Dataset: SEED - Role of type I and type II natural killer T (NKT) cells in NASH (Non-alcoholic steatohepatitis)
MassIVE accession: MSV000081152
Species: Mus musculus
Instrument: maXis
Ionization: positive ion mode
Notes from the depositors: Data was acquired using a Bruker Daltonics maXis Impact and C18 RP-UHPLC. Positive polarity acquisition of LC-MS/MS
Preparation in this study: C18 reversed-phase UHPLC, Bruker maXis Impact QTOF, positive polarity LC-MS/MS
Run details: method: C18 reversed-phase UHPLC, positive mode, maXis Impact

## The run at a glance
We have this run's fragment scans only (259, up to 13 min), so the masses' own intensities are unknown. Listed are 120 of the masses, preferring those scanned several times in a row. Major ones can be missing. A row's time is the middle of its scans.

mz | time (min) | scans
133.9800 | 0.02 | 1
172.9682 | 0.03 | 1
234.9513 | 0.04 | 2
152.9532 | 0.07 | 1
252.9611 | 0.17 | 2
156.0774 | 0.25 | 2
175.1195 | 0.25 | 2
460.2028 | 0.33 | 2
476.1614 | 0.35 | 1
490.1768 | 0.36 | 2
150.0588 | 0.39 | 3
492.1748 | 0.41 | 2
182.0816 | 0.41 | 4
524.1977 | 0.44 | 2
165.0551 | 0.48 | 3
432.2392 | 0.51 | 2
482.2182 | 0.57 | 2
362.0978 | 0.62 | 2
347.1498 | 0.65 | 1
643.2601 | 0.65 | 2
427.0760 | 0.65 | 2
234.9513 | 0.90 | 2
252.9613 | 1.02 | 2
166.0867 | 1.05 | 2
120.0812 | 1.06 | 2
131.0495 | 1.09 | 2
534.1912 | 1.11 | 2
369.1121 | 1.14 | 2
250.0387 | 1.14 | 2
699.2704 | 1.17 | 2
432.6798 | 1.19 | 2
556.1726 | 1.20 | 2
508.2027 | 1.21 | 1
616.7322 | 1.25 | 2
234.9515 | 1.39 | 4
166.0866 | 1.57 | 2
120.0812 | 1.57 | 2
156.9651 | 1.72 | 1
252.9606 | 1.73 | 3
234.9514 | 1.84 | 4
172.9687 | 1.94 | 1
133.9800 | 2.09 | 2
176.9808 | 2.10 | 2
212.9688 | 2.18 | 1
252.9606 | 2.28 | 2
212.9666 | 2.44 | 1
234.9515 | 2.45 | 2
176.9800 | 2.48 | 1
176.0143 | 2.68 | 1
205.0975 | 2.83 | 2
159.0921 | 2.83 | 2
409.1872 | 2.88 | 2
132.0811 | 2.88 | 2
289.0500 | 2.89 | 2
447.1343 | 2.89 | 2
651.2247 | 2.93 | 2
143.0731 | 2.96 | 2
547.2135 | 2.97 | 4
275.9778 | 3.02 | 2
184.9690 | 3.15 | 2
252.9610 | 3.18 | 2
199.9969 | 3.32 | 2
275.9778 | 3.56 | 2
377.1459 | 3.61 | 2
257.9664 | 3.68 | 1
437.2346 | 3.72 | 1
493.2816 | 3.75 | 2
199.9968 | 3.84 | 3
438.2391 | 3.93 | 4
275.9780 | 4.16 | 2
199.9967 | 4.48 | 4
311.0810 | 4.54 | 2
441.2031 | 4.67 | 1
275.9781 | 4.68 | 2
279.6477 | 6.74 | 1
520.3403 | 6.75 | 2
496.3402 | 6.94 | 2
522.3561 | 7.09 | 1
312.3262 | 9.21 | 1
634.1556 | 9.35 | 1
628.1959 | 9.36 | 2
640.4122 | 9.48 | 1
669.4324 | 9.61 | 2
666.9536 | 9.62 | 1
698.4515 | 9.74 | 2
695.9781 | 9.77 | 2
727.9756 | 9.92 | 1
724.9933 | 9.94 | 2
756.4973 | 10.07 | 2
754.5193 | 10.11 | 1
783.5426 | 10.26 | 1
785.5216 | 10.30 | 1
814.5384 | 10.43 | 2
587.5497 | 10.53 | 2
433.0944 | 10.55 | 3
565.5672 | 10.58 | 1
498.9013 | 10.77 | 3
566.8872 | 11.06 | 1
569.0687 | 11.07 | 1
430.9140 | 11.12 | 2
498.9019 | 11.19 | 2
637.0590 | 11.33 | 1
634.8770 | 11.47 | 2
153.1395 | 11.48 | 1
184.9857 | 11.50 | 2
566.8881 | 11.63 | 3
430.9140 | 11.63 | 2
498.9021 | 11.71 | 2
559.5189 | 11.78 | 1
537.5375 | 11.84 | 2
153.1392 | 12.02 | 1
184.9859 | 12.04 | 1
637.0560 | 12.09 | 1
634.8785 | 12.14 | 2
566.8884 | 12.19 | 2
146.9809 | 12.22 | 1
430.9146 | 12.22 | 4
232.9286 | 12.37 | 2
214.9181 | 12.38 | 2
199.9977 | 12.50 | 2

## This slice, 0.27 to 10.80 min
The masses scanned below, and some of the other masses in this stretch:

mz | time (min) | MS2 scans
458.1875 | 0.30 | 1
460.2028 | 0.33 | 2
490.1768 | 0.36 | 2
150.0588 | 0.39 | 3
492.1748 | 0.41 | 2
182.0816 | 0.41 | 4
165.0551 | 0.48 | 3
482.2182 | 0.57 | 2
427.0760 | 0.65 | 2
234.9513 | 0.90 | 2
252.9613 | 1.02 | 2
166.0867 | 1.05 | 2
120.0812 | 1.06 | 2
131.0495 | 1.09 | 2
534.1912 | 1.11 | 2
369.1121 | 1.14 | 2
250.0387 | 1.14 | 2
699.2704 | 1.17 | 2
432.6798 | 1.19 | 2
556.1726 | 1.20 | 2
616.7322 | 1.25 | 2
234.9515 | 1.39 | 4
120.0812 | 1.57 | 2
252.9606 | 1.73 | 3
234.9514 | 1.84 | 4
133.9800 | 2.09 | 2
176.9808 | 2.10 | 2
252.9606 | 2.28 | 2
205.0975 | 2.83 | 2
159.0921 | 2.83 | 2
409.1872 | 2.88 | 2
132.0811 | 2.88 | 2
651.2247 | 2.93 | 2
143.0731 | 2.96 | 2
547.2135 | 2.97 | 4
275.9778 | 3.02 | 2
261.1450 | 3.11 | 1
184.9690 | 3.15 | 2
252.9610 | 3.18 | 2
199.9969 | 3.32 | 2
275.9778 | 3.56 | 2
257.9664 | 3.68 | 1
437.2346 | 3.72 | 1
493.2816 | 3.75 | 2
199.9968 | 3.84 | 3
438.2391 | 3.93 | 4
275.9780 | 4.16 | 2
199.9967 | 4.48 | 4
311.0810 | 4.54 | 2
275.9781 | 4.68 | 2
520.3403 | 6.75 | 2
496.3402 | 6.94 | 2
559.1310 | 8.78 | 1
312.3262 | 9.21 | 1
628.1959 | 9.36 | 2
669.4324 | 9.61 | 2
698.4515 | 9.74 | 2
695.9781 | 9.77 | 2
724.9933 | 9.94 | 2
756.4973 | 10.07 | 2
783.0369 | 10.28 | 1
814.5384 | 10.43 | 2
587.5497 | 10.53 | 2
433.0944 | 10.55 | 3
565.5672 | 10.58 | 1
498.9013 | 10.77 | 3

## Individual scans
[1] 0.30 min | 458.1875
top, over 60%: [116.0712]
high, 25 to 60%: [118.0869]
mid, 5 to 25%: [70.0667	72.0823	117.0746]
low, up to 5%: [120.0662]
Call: Low-mass fragments fit 118.0869 C5H12NO2+, 116.0712 C5H10NO2+. Formula: undetermined. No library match.

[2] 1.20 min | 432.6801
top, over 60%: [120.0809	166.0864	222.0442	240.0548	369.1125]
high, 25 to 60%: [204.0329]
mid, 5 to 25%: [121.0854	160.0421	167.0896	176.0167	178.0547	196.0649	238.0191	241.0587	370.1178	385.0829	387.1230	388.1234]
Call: Low-mass fragments fit 120.0809 C8H10N+. Commonly read as 120.0809 (phenylalanine immonium), though other structures fit. Formula: undetermined. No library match.

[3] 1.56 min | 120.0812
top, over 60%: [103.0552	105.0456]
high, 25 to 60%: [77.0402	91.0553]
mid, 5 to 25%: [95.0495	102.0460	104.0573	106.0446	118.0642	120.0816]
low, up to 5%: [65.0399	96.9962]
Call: Tentative composition C8H10N+. May be an in-source fragment.

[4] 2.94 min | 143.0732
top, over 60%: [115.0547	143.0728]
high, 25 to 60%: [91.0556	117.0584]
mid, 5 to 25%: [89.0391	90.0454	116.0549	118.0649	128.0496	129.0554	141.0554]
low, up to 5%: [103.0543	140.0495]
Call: Low-mass fragments fit 128.0496 C9H6N+, 115.0547 C9H7+, 91.0556 C7H7+, 89.0391 C7H5+. Commonly read as 91.0556 (benzyl or tropylium), though other structures fit. Formula: undetermined. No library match.

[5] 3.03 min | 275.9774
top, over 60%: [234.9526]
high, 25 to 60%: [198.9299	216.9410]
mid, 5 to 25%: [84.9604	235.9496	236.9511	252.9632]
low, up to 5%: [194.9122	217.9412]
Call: Likely inorganic or metal-containing ion. Confidence 0.80.

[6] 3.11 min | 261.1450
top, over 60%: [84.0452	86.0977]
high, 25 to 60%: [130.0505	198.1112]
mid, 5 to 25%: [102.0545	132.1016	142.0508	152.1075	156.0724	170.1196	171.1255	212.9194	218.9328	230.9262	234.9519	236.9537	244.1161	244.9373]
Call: Ion C11H21N2O5+, likely [M+H]+ of C11H20N2O5; structure open. This scan alone may not settle the call. Confidence 0.82.
Peaks:
m/z 84.0452 C4H6NO+ (loss of C7H15NO4)
m/z 86.0977 C5H12N+ (loss of C6H9NO5)
m/z 102.0545 C4H8NO2+ (loss of C7H13NO3)
m/z 130.0505 C5H8NO3+ (loss of C6H13NO2)
m/z 132.1016 C6H14NO2+ (loss of C5H7NO3)
m/z 142.0508 C6H8NO3+ (loss of C5H13NO2)
m/z 152.1075 C9H14NO+ (loss of C2H7NO4)
Chance of each structure for C11H20N2O5 [M+H]+:
20% gamma-Glu-Ile, CCC(C)C(NC(=O)CCC(N)C(=O)O)C(=O)O
19% gamma-Glutamylleucine, CC(C)CC(NC(=O)CCC(N)C(=O)O)C(=O)O
5% Glu-Leu, CC(C)CC(NC(=O)C(N)CCC(=O)O)C(=O)O
56% something else

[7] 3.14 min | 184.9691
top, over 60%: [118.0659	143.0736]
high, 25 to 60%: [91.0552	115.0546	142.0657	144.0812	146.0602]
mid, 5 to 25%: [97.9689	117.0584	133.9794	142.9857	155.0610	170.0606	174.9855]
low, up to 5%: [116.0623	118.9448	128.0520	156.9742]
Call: Formula: undetermined. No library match.

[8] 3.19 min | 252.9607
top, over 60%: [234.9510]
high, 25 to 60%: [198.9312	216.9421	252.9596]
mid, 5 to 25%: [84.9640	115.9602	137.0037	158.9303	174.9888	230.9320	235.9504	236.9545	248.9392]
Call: Likely inorganic or metal-containing ion. Confidence 0.80.

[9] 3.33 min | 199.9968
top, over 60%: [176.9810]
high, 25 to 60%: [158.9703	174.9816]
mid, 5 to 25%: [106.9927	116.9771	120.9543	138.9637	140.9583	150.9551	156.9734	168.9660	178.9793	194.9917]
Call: Likely inorganic or metal-containing ion. Confidence 0.80.

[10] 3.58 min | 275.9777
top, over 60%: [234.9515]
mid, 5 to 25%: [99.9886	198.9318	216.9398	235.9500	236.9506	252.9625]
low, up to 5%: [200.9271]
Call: Likely inorganic or metal-containing ion. Confidence 0.80.

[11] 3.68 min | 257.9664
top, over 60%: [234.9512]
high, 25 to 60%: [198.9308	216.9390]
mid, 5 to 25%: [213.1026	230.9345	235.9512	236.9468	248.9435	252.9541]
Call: Likely inorganic or metal-containing ion. Confidence 0.80.

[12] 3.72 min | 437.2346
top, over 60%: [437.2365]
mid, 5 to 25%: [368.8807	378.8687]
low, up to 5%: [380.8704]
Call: Tentative composition C18H38NaO10+. This ion alone may not settle the call.

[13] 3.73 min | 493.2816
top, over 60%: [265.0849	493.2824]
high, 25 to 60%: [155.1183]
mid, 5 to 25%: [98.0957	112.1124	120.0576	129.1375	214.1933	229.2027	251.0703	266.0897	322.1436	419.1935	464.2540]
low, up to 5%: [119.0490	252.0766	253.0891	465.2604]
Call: [M+H]+ of C28H36N4O4; a weak lead is O=C1C2c3cc(ccc3OC2c2ccc(O)cc2)C2CC(O)=NCCCN1CCCCNCCCN2 or something close to it. Confidence 0.52. Likely class: 2-arylbenzofuran flavonoids.
Peaks:
m/z 98.0957 C6H12N+
m/z 112.1124 C7H14N+
m/z 119.0490 C8H7O+
m/z 155.1183 C8H15N2O+
m/z 229.2027 C11H25N4O+
m/z 251.0703 C16H11O3+
m/z 265.0849 C15H11N3O2+•
m/z 464.2540 C27H34N3O4+ (loss of CH3N)
m/z 493.2824 C28H37N4O4+ (precursor)
Chance of each structure for C28H36N4O4 [M+H]+:
35% O=C1C2c3cc(ccc3OC2c2ccc(O)cc2)C2CC(O)=NCCCN1CCCCNCCCN2
12% O=C1CC2NCCCNCCCCN(CCCN1)C(=O)C=Cc1ccc(O)c(c1)Oc1ccc2cc1
11% O=C1CC2NCCCNCCCCN(CCCN1)C(=O)C1c3c(cccc32)OC1c1ccc(O)cc1
6% O=C1CC2NCCCCNCCCN(CCCN1)C(=O)C1c3cc2ccc3OC1c1ccc(O)cc1
36% something else

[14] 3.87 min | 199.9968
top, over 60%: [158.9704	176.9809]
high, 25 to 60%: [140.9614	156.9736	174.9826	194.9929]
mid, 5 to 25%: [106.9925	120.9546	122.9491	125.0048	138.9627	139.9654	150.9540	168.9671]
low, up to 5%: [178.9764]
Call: Likely inorganic or metal-containing ion. Confidence 0.80.

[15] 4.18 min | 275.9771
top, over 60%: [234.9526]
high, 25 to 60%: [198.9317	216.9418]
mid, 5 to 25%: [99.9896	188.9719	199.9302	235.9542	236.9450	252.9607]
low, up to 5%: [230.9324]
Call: Likely inorganic or metal-containing ion. Confidence 0.80.

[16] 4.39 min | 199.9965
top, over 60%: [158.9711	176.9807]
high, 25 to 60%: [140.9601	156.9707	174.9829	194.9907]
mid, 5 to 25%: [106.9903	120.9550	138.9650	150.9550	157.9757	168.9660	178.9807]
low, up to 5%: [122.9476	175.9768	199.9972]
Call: Likely inorganic or metal-containing ion. Confidence 0.80.

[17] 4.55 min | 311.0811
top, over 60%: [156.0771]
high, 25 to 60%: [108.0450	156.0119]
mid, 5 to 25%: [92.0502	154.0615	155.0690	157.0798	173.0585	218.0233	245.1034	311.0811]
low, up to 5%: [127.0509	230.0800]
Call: [M+H]+ of C12H14N4O4S, probably Sulfadimethoxine, COc1cc(NS(=O)(=O)c2ccc(N)cc2)nc(OC)n1. Confidence 0.79.
Peaks:
m/z 92.0502 C6H6N+
m/z 108.0450 C6H6NO+
m/z 127.0509 C5H7N2O2+ (loss of C7H8N2O2S)
m/z 154.0615 C6H8N3O2+ (loss of C6H7NO2S)
m/z 156.0119 C6H6NO2S+ (loss of C6H9N3O2)
m/z 156.0771 C6H10N3O2+ (loss of C6H5NO2S)
m/z 218.0233 C6H8N3O4S+ (loss of C6H7N)
m/z 245.1034 C12H13N4O2+ (loss of H2O2S)
m/z 311.0811 C12H15N4O4S+ (precursor)
Chance of each structure for C12H14N4O4S [M+H]+:
79% Sulfadimethoxine, COc1cc(NS(=O)(=O)c2ccc(N)cc2)nc(OC)n1
9% sulphamoprine, COc1cc(OC)nc(NS(=O)(=O)c2ccc(N)cc2)n1
5% Sulfadoxine, COc1ncnc(NS(=O)(=O)c2ccc(N)cc2)c1OC
7% something else

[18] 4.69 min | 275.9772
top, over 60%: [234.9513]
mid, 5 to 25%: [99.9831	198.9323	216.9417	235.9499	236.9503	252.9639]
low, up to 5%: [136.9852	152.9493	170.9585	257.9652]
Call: Likely inorganic or metal-containing ion. Confidence 0.80.

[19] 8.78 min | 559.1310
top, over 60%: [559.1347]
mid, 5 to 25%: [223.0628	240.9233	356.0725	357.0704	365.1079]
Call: Likely siloxane background ion. This scan alone may not settle the call. Confidence 0.93.

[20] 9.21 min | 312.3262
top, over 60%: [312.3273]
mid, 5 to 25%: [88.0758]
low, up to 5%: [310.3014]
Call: Ion C20H42NO+, likely [M+H]+ of C20H41NO; structure open. Confidence 0.70.
Peaks:
m/z 88.0758 C4H10NO+
m/z 312.3273 C20H42NO+ (precursor)

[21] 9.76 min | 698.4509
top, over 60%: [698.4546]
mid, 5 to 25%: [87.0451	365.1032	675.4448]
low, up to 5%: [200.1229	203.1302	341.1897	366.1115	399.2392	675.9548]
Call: Likely siloxane background ion. This scan alone may not settle the call. Confidence 0.93.

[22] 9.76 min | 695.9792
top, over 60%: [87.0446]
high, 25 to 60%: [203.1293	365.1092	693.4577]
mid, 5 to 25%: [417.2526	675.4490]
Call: Likely inorganic or metal-containing ion. This scan alone may not settle the call. Confidence 0.57.

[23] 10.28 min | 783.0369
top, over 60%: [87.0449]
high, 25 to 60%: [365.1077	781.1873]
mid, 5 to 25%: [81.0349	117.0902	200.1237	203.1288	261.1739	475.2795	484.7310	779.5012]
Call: Low-mass fragments fit 87.0449 C4H7O2+, 81.0349 C5H5O+. Formula: undetermined. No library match.

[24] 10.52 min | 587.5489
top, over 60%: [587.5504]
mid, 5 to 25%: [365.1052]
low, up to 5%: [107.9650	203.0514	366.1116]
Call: Ion formula C36H72N2NaO2+; adduct and structure open. This ion alone may not settle the call.

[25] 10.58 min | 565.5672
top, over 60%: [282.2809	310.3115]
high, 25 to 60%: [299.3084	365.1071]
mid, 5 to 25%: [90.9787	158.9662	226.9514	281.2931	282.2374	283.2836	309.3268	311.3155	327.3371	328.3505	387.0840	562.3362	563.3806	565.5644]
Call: Tentative composition C36H73N2O2+. This spectrum alone may not be enough to confirm it. Confidence 0.80.
Peaks:
m/z 282.2809 C18H36NO+
m/z 299.3084 C18H39N2O+
m/z 309.3268 C20H41N2+
m/z 310.3115 C20H40NO+
m/z 327.3371 C20H43N2O+
m/z 565.5644 C36H73N2O2+ (precursor)
Chance of each structure for C36H72N2O2 [M+H]+:
11% N-[2-(hexadecanoylamino)ethyl]octadecanamide, CCCCCCCCCCCCCCCCCC(=O)NCCNC(=O)CCCCCCCCCCCCCCC
5% CCCCCCCCCCCCCCCC(=O)NCCN(CC)C(=O)CCCCCCCCCCCCCCC (in silico)
84% something else

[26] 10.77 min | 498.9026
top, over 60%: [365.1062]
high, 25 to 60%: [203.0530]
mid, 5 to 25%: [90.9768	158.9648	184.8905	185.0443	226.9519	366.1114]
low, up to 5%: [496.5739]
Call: Likely salt cluster ion. This scan alone may not settle the call. Confidence 0.94.

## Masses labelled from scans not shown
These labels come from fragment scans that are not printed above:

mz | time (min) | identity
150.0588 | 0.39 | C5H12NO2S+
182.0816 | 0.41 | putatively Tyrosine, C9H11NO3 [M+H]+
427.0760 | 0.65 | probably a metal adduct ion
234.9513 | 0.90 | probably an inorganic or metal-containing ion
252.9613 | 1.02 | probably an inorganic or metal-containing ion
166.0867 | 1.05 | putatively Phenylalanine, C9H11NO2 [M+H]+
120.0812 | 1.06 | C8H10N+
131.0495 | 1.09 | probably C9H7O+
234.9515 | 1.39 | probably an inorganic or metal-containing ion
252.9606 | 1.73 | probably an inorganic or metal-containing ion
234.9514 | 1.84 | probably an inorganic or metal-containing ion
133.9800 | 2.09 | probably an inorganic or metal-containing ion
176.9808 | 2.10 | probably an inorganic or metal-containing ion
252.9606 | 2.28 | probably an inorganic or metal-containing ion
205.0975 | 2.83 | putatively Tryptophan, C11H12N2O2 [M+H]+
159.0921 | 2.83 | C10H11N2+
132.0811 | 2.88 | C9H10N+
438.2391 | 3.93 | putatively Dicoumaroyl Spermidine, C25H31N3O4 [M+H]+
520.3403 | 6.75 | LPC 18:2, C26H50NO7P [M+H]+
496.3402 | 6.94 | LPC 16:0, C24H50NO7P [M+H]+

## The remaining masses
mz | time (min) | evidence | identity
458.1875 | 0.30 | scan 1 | unlabelled
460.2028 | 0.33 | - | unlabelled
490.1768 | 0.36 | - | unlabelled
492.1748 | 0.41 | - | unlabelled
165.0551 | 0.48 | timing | probably [M+H-NH3]+ of the molecule that gives 182.0816 (putatively Tyrosine)
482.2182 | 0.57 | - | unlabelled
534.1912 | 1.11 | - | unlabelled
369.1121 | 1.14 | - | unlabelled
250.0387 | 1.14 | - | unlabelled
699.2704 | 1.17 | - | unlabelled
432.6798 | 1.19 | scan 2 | unlabelled
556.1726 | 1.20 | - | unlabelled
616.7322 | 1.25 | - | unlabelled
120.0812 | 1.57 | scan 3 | tentatively C8H10N+
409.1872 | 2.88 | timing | probably [2M+H]+ of the molecule that gives 205.0975 (putatively Tryptophan)
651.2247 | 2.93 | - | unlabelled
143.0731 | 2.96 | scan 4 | unlabelled
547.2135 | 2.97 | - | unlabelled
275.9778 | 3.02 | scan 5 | probably an inorganic or metal-containing ion
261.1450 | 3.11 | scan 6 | probably C11H20N2O5 [M+H]+
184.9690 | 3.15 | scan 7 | unlabelled
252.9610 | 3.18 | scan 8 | probably an inorganic or metal-containing ion
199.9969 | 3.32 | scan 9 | probably an inorganic or metal-containing ion
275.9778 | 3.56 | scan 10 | probably an inorganic or metal-containing ion
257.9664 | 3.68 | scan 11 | probably an inorganic or metal-containing ion
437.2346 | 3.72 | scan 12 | tentatively C18H38NaO10+
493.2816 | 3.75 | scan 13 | tentatively O=C1C2c3cc(ccc3OC2c2ccc(O)cc2)C2CC(O)=NCCCN1CCCCNCCCN2 or an isomer, C28H36N4O4 [M+H]+
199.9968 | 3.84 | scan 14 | probably an inorganic or metal-containing ion
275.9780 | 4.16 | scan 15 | probably an inorganic or metal-containing ion
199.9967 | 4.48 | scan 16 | probably an inorganic or metal-containing ion
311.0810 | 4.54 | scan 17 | likely Sulfadimethoxine, C12H14N4O4S [M+H]+, often an added standard
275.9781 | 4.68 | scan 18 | probably an inorganic or metal-containing ion
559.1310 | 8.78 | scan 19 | probably a siloxane background ion
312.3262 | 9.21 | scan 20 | probably C20H41NO [M+H]+
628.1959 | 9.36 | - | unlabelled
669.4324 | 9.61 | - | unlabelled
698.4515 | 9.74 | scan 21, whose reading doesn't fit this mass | unlabelled
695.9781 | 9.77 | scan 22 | probably an inorganic or metal-containing ion
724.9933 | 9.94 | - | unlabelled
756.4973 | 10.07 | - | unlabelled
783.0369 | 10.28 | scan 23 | unlabelled
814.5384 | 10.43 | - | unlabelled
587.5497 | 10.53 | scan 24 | probably C36H72N2NaO2+
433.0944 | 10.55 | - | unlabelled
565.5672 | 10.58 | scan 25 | tentatively C36H73N2O2+
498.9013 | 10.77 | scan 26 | probably a salt cluster ion

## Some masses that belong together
- At 0.41 min, 2 masses probably come from one molecule, putatively Tyrosine (C9H11NO3): 182.0816 [M+H]+ and 165.0551 [M+H-NH3]+.
- At 2.83 min, 2 masses probably come from one molecule, putatively Tryptophan (C11H12N2O2): 205.0975 [M+H]+ and 409.1872 [2M+H]+.